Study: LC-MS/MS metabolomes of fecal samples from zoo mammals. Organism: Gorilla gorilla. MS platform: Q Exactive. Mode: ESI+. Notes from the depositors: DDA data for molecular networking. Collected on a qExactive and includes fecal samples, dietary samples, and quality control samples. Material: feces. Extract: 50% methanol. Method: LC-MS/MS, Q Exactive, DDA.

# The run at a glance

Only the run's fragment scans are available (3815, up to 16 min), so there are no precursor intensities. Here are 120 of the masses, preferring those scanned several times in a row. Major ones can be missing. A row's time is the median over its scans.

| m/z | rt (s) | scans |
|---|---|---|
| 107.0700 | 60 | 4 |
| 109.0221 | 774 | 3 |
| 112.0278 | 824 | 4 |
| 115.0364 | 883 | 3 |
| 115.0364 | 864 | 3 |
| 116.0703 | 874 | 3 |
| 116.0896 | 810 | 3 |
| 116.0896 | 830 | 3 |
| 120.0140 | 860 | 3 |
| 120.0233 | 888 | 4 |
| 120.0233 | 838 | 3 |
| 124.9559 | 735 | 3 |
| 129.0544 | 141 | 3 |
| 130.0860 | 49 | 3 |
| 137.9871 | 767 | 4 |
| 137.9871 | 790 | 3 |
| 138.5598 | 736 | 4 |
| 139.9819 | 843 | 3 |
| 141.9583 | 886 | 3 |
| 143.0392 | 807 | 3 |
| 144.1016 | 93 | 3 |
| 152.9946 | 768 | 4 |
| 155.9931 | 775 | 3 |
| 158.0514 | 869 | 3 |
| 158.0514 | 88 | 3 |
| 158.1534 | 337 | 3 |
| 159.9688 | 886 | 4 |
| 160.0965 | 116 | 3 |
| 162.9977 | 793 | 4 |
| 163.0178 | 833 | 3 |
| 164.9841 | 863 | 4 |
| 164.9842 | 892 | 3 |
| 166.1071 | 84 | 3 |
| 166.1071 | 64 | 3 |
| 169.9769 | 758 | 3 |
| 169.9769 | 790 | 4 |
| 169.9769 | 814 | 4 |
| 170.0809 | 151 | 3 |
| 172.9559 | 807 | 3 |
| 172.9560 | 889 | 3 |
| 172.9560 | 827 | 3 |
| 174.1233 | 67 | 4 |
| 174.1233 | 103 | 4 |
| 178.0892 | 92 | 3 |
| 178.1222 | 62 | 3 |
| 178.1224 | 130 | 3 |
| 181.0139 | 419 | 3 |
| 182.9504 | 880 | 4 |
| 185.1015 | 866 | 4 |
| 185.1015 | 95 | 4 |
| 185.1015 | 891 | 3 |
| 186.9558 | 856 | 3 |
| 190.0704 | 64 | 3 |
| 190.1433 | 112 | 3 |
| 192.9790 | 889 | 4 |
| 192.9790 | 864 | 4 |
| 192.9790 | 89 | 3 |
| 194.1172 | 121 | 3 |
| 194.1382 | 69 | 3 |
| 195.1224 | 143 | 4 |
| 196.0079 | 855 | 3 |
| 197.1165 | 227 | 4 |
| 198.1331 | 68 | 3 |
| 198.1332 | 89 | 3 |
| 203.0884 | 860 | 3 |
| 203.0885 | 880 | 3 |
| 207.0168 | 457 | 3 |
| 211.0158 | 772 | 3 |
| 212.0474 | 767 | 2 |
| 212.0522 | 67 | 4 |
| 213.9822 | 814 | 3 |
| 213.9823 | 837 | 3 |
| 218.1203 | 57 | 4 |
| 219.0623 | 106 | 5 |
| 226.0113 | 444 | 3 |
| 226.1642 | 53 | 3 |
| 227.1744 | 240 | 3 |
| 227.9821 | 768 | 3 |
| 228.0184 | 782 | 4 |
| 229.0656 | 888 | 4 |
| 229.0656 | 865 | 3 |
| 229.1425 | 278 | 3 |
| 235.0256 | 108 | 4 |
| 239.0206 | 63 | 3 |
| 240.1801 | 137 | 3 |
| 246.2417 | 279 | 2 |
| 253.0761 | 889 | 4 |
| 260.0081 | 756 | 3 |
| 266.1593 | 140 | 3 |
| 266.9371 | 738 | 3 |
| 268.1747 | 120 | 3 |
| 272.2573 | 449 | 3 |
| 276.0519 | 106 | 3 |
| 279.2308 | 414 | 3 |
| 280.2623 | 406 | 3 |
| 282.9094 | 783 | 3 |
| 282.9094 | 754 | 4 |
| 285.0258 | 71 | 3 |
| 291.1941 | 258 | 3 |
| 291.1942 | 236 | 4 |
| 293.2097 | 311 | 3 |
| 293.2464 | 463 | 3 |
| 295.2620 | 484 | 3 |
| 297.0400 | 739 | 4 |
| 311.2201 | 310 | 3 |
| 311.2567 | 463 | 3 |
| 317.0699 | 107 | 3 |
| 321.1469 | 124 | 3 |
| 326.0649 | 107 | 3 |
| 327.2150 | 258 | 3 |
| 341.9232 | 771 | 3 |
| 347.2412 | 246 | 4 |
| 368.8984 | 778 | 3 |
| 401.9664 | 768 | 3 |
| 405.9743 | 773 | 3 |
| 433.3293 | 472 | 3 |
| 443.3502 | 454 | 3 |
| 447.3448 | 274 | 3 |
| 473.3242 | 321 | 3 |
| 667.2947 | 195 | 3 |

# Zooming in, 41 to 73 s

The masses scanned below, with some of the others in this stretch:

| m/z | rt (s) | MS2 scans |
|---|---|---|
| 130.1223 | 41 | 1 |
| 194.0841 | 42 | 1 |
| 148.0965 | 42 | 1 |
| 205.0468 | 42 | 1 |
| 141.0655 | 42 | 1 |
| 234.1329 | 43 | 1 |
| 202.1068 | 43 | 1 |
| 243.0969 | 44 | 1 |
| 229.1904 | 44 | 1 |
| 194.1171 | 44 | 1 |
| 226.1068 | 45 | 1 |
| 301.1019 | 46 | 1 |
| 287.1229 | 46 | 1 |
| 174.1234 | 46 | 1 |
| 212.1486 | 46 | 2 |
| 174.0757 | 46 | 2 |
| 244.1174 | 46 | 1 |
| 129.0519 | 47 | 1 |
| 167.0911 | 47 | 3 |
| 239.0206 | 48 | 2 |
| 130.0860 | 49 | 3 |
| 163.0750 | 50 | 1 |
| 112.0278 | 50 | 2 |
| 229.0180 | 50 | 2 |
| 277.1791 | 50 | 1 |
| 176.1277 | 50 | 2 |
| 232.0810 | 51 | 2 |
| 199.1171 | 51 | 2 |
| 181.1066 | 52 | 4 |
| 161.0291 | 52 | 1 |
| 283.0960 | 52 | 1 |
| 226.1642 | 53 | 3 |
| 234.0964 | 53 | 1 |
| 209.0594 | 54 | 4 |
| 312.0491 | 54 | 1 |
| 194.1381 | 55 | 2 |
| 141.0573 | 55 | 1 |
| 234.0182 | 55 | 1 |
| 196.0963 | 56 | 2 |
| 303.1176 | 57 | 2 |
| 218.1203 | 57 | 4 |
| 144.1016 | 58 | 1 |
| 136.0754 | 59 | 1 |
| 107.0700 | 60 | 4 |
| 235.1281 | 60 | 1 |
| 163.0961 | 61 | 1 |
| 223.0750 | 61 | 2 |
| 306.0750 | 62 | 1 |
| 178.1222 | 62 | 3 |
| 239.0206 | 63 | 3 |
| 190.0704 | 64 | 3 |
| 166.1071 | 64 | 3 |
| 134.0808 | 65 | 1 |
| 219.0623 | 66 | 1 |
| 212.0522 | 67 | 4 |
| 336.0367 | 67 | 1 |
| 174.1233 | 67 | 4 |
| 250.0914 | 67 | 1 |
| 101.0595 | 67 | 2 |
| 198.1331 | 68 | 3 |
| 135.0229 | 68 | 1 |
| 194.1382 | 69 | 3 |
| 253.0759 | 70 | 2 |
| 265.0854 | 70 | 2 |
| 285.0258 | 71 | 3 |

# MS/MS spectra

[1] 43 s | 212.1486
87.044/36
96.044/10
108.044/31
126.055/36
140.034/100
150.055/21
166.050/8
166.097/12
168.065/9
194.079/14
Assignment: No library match. Formula: undetermined. Low-mass fragments fit 166.097 C8H12N3O+.

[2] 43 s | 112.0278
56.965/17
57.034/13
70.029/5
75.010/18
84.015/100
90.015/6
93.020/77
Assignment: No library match. Formula: undetermined. Low-mass fragments fit 70.029 C3H4NO+.

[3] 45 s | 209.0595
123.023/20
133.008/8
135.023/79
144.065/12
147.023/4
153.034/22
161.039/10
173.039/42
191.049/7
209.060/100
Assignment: Reads as calcium adduct ion (CaC8H13N2O2+). A better scan would help confirm this. Confidence 0.69.

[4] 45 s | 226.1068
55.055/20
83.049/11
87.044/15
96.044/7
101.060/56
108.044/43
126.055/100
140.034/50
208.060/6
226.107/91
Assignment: C11H16NO4+; most likely C11H15NO4 as [M+H]+. No structure assigned. Confidence 0.83.
Fragment ions:
  226.107 C11H16NO4+ precursor
  140.034 C6H6NO3+ (C5H10O lost)
  126.055 C6H8NO2+
  108.044 C6H6NO+
  101.060 C5H9O2+
  96.044 C5H6NO+
  87.044 C4H7O2+
  83.049 C5H7O+
  55.055 C4H7+

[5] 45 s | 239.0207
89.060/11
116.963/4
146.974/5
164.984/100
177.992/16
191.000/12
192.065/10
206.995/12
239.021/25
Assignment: Reads as iron adduct ion (FeC6H15O6+). Confidence 0.93.

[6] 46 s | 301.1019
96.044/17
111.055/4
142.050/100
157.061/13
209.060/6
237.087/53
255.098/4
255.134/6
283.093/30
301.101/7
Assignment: C12H17N2O7+; most likely C12H16N2O7 as [M+H]+. No structure assigned. Confidence 0.82. Class: Carboxylic acids and derivatives.
Fragment ions:
  301.101 C12H17N2O7+ precursor
  283.093 C12H15N2O6+ (H2O lost)
  255.098 C11H15N2O5+ (CH2O2 lost)
  237.087 C11H13N2O4+ (CH2O2 + H2O lost)
  157.061 C6H9N2O3+
  142.050 C6H8NO3+
  111.055 C5H7N2O+
  96.044 C5H6NO+

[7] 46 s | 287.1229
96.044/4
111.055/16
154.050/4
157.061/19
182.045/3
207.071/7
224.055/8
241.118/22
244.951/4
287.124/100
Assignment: Ion formula probably C12H19N2O6+. Confidence 0.84.
Fragment ions:
  287.124 C12H19N2O6+ precursor
  241.118 C11H17N2O4+ (CH2O2 lost)
  224.055 C10H10NO5+
  182.045 C8H8NO4+
  157.061 C6H9N2O3+
  154.050 C7H8NO3+
  111.055 C5H7N2O+
  96.044 C5H6NO+

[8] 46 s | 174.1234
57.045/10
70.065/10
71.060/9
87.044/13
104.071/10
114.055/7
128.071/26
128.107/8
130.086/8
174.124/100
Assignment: C7H16N3O2+; most likely C7H15N3O2 as [M+H]+. No structure assigned. Confidence 0.84. Class: Carboxylic acids and derivatives.
Fragment ions:
  174.124 C7H16N3O2+ precursor
  130.086 C6H12NO2+ (CH4N2 lost)
  128.071 C6H10NO2+ (CH6N2 lost)
  114.055 C5H8NO2+ (C2H8N2 lost)
  104.071 C4H10NO2+ (C3H6N2 lost)
  87.044 C4H7O2+ (C3H9N3 lost)
  71.060 C3H7N2+
  70.065 C4H8N+
  57.045 C2H5N2+
Chance of each structure for C7H15N3O2 [M+H]+:
  CN=C(NC)NCCCC(=O)O (in silico) 22%
  not listed 78%

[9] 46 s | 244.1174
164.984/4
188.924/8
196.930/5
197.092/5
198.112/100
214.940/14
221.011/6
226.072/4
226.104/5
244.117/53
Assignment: Ion formula probably C11H18NO5+. Confidence 0.59.
Fragment ions:
  244.117 C11H18NO5+ precursor
  198.112 C10H16NO3+ (CH2O2 lost)
Chance of each structure for C11H17NO5 [M+H]+:
  CC(C)CC(C(=O)O)N1C(=O)CCC1C(=O)O (in silico) 7%
  2-(2-oxoazepan-1-yl)pentanedioic acid, O=C(O)CCC(C(=O)O)N1CCCCCC1=O 3%
  CCC(C)C(C(=O)O)N1C(=O)CCC1C(=O)O (in silico) 3%
  not listed 87%

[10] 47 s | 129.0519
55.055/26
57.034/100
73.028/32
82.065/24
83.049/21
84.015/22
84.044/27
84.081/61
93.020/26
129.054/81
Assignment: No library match. Formula: undetermined. Low-mass fragments fit 84.044 C4H6NO+, 73.028 C3H5O2+, 57.034 C3H5O+.

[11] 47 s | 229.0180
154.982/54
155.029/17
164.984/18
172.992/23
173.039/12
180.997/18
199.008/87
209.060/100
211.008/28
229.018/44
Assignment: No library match. Formula: undetermined. Precursor loses H2O to 211.008, CH2O to 199.008.

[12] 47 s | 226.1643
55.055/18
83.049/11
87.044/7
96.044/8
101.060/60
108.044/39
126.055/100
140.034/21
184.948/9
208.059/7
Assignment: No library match. Formula: undetermined. Low-mass fragments fit 55.055 C4H7+.

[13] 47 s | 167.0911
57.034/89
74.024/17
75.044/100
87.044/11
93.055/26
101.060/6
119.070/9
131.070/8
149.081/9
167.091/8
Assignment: Likely Diglycerol, OCC(O)COCC(O)CO (C6H14O5, [M+H]+). Confidence 0.75. Class: Glycerolipids.
Fragment ions:
  167.091 C6H15O5+ precursor
  149.081 C6H13O4+ (H2O lost)
  131.070 C6H11O3+ (2 H2O lost)
  119.070 C5H11O3+ (CH4O2 lost)
  101.060 C5H9O2+
  93.055 C3H9O3+ (C3H6O2 lost)
  87.044 C4H7O2+
  75.044 C3H7O2+ (C3H8O3 lost)
  57.034 C3H5O+
Chance of each structure for C6H14O5 [M+H]+:
  Diglycerol, OCC(O)COCC(O)CO 75%
  not listed 25%

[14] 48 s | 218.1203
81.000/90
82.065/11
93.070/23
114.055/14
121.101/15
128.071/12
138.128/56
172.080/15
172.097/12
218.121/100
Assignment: C10H20NO2S+; most likely C10H19NO2S as [M+H]+. No structure assigned. Confidence 0.90. Class: Sulfonyls.
Fragment ions:
  218.121 C10H20NO2S+ precursor
  172.080 C8H14NOS+ (C2H6O lost)
  138.128 C9H16N+ (CH4O2S lost)
  128.071 C6H10NO2+ (C4H10S lost)
  121.101 C9H13+
  114.055 C5H8NO2+
  93.070 C7H9+
  82.065 C5H8N+
  81.000 CH5O2S+
Chance of each structure for C10H19NO2S [M+H]+:
  9-methylsulfonylnonanenitrile, CS(=O)(=O)CCCCCCCCC#N 46%
  not listed 54%

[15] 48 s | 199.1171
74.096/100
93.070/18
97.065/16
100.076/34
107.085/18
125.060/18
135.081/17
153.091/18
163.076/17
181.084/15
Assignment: The ion is C7H19O6+. Another ion of the same compound would help confirm this. Much of the strong signal is not assigned to this ion.

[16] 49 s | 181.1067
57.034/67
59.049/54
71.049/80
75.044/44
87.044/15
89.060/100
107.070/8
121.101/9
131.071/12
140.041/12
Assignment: C7H17O5+; most likely C7H16O5 as [M+H]+. No structure assigned. Confidence 0.97. Class: Glycerolipids.
Fragment ions:
  131.071 C6H11O3+
  107.070 C4H11O3+ (C3H6O2 lost)
  89.060 C4H9O2+ (C3H8O3 lost)
  87.044 C4H7O2+
  75.044 C3H7O2+
  71.049 C4H7O+
  59.049 C3H7O+
  57.034 C3H5O+
Chance of each structure for C7H16O5 [M+H]+:
  3-(2-hydroxy-3-methoxypropoxy)propane-1,2-diol, COCC(O)COCC(O)CO 16%
  3-[(2S)-3-hydroxy-2-methoxypropoxy]propane-1,2-diol, COC(CO)COCC(O)CO 12%
  COCC(CO)OC(CO)CO (in silico) 5%
  2-(2-hydroxy-3-methoxypropoxy)propane-1,3-diol, COCC(O)COC(CO)CO 4%
  not listed 63%

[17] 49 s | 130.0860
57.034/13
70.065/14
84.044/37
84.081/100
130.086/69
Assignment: The ion is C6H12NO2+. Confidence 1.00. Class: Carboxylic acids and derivatives.
Fragment ions:
  130.086 C6H12NO2+ precursor
  84.081 C5H10N+ (CH2O2 lost)
  84.044 C4H6NO+ (C2H6O lost)
  70.065 C4H8N+ (C2H4O2 lost)
  57.034 C3H5O+ (C3H7NO lost)

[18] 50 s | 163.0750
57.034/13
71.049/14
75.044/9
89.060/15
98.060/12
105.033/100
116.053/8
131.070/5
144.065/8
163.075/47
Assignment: The ion is C10H11O2+. Confidence 0.98.
Fragment ions:
  163.075 C10H11O2+ precursor
  105.033 C7H5O+ (C3H6O lost)
  75.044 C3H7O2+ (C7H4 lost)
  71.049 C4H7O+ (C6H4O lost)
  57.034 C3H5O+
Chance of each structure for C10H10O2 [M+H]+:
  Benzoylacetone, CC(=O)CC(=O)c1ccccc1 35%
  Allyl benzoate, C=CCOC(=O)c1ccccc1 15%
  not listed 50%

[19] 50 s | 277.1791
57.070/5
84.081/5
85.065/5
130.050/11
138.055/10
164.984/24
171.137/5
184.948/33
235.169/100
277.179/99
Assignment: Ion formula probably C17H25O3+. A better scan would help confirm this. Confidence 0.78.
Fragment ions:
  277.179 C17H25O3+ precursor
  235.169 C15H23O2+ (C2H2O lost)
  171.137 C10H19O2+
  85.065 C5H9O+
  57.070 C4H9+

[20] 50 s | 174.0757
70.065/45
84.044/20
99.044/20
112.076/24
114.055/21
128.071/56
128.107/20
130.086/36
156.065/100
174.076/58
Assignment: The ion is C7H12NO4+. Confidence 1.00.
Fragment ions:
  174.076 C7H12NO4+ precursor
  156.065 C7H10NO3+ (H2O lost)
  130.086 C6H12NO2+ (CO2 lost)
  128.071 C6H10NO2+ (CH2O2 lost)
  114.055 C5H8NO2+ (C2H4O2 lost)
  112.076 C6H10NO+ (CH2O3 lost)
  99.044 C5H7O2+ (C2H5NO2 lost)
  84.044 C4H6NO+ (C3H6O3 lost)
  70.065 C4H8N+

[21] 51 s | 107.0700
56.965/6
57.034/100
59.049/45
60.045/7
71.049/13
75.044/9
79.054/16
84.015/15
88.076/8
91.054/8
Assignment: C4H11O3+; most likely C4H10O3 as [M+H]+. No structure assigned. Confidence 0.99. Class: Organooxygen compounds.
Fragment ions:
  75.044 C3H7O2+ (CH4O lost)
  71.049 C4H7O+ (2 H2O lost)
  59.049 C3H7O+ (CH4O2 lost)
  57.034 C3H5O+
Chance of each structure for C4H10O3 [M+H]+:
  1-Deoxy-threitol, CC(O)C(O)CO 44%
  1,2,4-Butanetriol, OCCC(O)CO 7%
  2-(hydroxymethyl)propane-1,3-diol, OCC(CO)CO 3%
  not listed 46%

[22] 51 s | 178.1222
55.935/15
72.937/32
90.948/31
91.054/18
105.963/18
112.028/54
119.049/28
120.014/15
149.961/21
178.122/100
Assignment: Ion formula probably C11H16NO+. Much of the strong signal is not assigned to this ion.

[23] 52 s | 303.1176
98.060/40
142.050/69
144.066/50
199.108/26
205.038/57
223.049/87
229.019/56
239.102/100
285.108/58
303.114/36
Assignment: The ion is C12H19N2O7+. Confidence 0.98. Class: Carboxylic acids and derivatives.
Fragment ions:
  285.108 C12H17N2O6+ (H2O lost)
  239.102 C11H15N2O4+ (CH2O2 + H2O lost)
  199.108 C9H15N2O3+
  144.066 C6H10NO3+
  142.050 C6H8NO3+
  98.060 C5H8NO+
Chance of each structure for C12H18N2O7 [M+H]+:
  Bicyclomycin, C=C1CCOC2(C(O)C(C)(O)CO)N=C(O)C1(O)N=C2O 34%
  not listed 66%

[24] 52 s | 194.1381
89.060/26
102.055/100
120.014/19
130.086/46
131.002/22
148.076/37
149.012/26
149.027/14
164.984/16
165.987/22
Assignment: Ion formula probably C8H20NO4+. A better scan would help confirm this. Confidence 0.77.
Fragment ions:
  89.060 C4H9O2+

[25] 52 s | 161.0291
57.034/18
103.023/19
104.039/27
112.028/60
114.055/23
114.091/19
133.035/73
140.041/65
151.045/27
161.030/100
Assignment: Reads as magnesium adduct ion (MgC5H8NO2Na+). Confidence 0.67.

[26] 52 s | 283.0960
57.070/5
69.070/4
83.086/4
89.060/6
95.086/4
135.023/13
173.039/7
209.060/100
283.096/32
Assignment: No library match. Candidate ion formulas, none certain: C17H15O4+, score 0.69. If C17H15O4+: assigned product ions: 209.060 C14H9O2+, 69.070 C5H9+.

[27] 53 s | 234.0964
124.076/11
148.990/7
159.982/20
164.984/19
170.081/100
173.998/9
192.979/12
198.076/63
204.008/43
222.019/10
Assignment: C9H16NO6+; most likely C9H15NO6 as [M+H]+. No structure assigned. Confidence 0.99. Class: Carboxylic acids and derivatives.
Fragment ions:
  198.076 C9H12NO4+ (2 H2O lost)
  170.081 C8H12NO3+ (CH2O2 + H2O lost)
  124.076 C7H10NO+
Chance of each structure for C9H15NO6 [M+H]+:
  NC(CC(CCCC(=O)O)C(=O)O)C(=O)O (in silico) 11%
  NC(CCC(CCC(=O)O)C(=O)O)C(=O)O (in silico) 3%
  not listed 86%

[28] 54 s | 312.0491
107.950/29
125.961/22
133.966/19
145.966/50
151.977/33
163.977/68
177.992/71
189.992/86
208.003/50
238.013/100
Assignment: Reads as iron adduct ion (FeC9H20O8+). Confidence 0.84.

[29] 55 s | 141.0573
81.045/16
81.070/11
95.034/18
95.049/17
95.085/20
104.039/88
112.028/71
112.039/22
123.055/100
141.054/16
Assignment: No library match. Formula: undetermined.

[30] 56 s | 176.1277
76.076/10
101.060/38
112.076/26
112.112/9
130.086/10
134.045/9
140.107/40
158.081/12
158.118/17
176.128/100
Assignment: C8H18NO3+; most likely C8H17NO3 as [M+H]+. No structure assigned. Confidence 0.97.
Fragment ions:
  176.128 C8H18NO3+ precursor
  158.118 C8H16NO2+ (H2O lost)
  140.107 C8H14NO+ (2 H2O lost)
  130.086 C6H12NO2+ (C2H6O lost)
  112.112 C7H14N+ (CH2O2 + H2O lost)
  112.076 C6H10NO+
  101.060 C5H9O2+ (C3H9NO lost)
  76.076 C3H10NO+
Chance of each structure for C8H17NO3 [M+H]+:
  5-(3-hydroxypropylamino)pentanoic acid, O=C(O)CCCCNCCCO 26%
  not listed 74%

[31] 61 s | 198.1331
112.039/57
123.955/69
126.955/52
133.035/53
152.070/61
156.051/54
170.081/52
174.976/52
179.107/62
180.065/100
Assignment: Ion formula probably C7H20NO5+. Another ion of the same compound would help confirm this. Much of the strong signal is not assigned to this ion.

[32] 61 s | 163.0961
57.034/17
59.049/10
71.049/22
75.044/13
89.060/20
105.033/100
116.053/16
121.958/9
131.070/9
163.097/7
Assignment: Ion formula probably C7H15O4+.

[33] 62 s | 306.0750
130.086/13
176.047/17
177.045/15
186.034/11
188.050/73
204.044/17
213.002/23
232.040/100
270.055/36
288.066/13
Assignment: Level 4: C18H12NO4+.
Fragment ions:
  288.066 C18H10NO3+ (H2O lost)
  176.047 C10H8O3+•

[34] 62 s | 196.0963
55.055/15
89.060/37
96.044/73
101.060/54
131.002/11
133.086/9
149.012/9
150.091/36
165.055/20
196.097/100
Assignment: C10H14NO3+; most likely C10H13NO3 as [M+H]+. No structure assigned. Confidence 0.79.
Fragment ions:
  196.097 C10H14NO3+ precursor
  165.055 C9H9O3+ (CH5N lost)
  150.091 C9H12NO+ (CH2O2 lost)
  101.060 C5H9O2+ (C5H5NO lost)
  96.044 C5H6NO+
  89.060 C4H9O2+
  55.055 C4H7+

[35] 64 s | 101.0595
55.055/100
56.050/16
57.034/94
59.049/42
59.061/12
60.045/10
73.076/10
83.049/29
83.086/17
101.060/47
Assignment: C5H9O2+; most likely C5H8O2 as [M+H]+. No structure assigned. Confidence 0.84.
Fragment ions:
  101.060 C5H9O2+ precursor
  83.049 C5H7O+ (H2O lost)
  59.049 C3H7O+ (C2H2O lost)
  57.034 C3H5O+ (C2H4O lost)
  55.055 C4H7+ (CH2O2 lost)
Chance of each structure:
  3-Hydroxy-2-methyl-[S-(R,R)]-butanoic acid, CC(O)C(C)C(=O)O as [M+H-H2O]+ 7%
  5-valerolactone, O=C1CCCCO1 as [M+H]+ 5%
  CCC(=O)C(C)=O as [M+H]+ 4%
  Coffee furanone, CC1OCCC1=O as [M+H]+ 3%
  not listed 81%

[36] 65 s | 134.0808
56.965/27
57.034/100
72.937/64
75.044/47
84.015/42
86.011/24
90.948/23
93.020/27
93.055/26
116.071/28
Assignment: The ion is C5H12NO3+.

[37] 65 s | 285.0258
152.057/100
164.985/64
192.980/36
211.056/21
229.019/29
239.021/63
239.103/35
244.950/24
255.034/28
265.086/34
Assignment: Reads as iron adduct ion (FeC7H17O8+). A better scan would help confirm this. Confidence 0.74.

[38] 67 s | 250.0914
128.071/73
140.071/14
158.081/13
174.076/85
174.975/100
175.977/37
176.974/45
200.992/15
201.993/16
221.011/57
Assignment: Ion formula probably C9H16NO7+. Much of the strong signal is not assigned to this ion.

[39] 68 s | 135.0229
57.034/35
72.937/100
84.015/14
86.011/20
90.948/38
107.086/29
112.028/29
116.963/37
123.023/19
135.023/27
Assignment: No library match. Formula: undetermined. Low-mass fragments fit 57.034 C3H5O+.

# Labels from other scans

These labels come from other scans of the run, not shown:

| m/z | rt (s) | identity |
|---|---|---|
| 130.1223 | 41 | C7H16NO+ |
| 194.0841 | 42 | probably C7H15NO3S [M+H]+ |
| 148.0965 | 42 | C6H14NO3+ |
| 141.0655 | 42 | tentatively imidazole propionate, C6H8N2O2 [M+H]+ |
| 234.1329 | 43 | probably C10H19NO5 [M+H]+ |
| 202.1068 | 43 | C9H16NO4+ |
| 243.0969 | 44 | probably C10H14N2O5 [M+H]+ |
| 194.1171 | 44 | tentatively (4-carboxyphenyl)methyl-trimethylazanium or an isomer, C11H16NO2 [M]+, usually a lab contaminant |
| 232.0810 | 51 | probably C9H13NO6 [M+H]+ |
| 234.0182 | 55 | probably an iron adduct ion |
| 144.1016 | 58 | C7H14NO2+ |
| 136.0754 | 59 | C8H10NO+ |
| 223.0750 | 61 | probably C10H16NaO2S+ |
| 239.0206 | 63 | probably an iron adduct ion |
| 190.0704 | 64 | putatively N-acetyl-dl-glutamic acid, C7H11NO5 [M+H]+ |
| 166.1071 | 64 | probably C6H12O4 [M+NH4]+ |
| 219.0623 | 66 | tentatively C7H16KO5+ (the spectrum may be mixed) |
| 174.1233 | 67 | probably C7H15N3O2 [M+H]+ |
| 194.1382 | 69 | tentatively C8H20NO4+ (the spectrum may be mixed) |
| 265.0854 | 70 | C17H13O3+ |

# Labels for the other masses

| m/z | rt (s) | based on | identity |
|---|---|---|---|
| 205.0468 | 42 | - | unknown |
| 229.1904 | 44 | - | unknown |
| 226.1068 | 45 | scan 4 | probably C11H15NO4 [M+H]+ |
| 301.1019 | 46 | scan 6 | probably C12H16N2O7 [M+H]+ |
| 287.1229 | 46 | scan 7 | tentatively C12H19N2O6+ |
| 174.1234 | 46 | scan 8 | probably C7H15N3O2 [M+H]+ |
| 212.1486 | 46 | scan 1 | unknown |
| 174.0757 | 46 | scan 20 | C7H12NO4+ |
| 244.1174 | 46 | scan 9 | tentatively C11H18NO5+ |
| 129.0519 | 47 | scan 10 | unknown |
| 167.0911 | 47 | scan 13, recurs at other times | likely Diglycerol, C6H14O5 [M+H]+ (perhaps background, or a peak's tail) |
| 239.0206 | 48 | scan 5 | probably an iron adduct ion |
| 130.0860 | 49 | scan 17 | C6H12NO2+ |
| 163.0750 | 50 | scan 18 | C10H11O2+ |
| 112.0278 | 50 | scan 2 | unknown |
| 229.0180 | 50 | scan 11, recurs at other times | unknown (perhaps background, or a peak's tail) |
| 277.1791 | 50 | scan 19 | tentatively C17H25O3+ |
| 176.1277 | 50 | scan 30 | probably C8H17NO3 [M+H]+ |
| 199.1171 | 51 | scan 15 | probably C7H19O6+ (the spectrum may be mixed) |
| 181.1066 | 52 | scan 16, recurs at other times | probably C7H16O5 [M+H]+ (perhaps background, or a peak's tail) |
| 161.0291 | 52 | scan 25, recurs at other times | probably a magnesium adduct ion (perhaps background, or a peak's tail) |
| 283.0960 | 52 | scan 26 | unknown |
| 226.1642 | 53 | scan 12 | unknown |
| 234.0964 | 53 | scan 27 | probably C9H15NO6 [M+H]+ |
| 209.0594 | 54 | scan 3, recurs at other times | probably a calcium adduct ion (perhaps background, or a peak's tail) |
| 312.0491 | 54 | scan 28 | probably an iron adduct ion |
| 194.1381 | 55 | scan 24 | tentatively C8H20NO4+ |
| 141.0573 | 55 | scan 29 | unknown |
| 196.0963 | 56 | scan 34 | probably C10H13NO3 [M+H]+ |
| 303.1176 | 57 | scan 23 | C12H19N2O7+ |
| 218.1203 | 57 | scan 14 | probably C10H19NO2S [M+H]+ |
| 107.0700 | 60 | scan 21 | probably C4H10O3 [M+H]+ |
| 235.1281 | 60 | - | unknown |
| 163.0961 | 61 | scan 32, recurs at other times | tentatively C7H15O4+ (perhaps background, or a peak's tail) |
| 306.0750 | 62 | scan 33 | C18H12NO4+ |
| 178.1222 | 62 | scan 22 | tentatively C11H16NO+ (the spectrum may be mixed) |
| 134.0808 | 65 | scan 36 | probably C5H12NO3+ |
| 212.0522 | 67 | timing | probably [M+Na]+ of the molecule that gives 190.0704 (putatively N-acetyl-dl-glutamic acid) |
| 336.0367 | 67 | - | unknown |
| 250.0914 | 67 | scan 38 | tentatively C9H16NO7+ (the spectrum may be mixed) |
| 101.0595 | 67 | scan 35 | probably C5H8O2 [M+H]+ |
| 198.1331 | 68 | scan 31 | tentatively C7H20NO5+ (the spectrum may be mixed) |
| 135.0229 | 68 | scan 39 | unknown |
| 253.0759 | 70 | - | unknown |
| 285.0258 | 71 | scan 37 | probably an iron adduct ion |

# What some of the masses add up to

- At 64 s, 2 masses probably come from one molecule, putatively N-acetyl-dl-glutamic acid (C7H11NO5): 190.0704 [M+H]+ and 212.0522 [M+Na]+.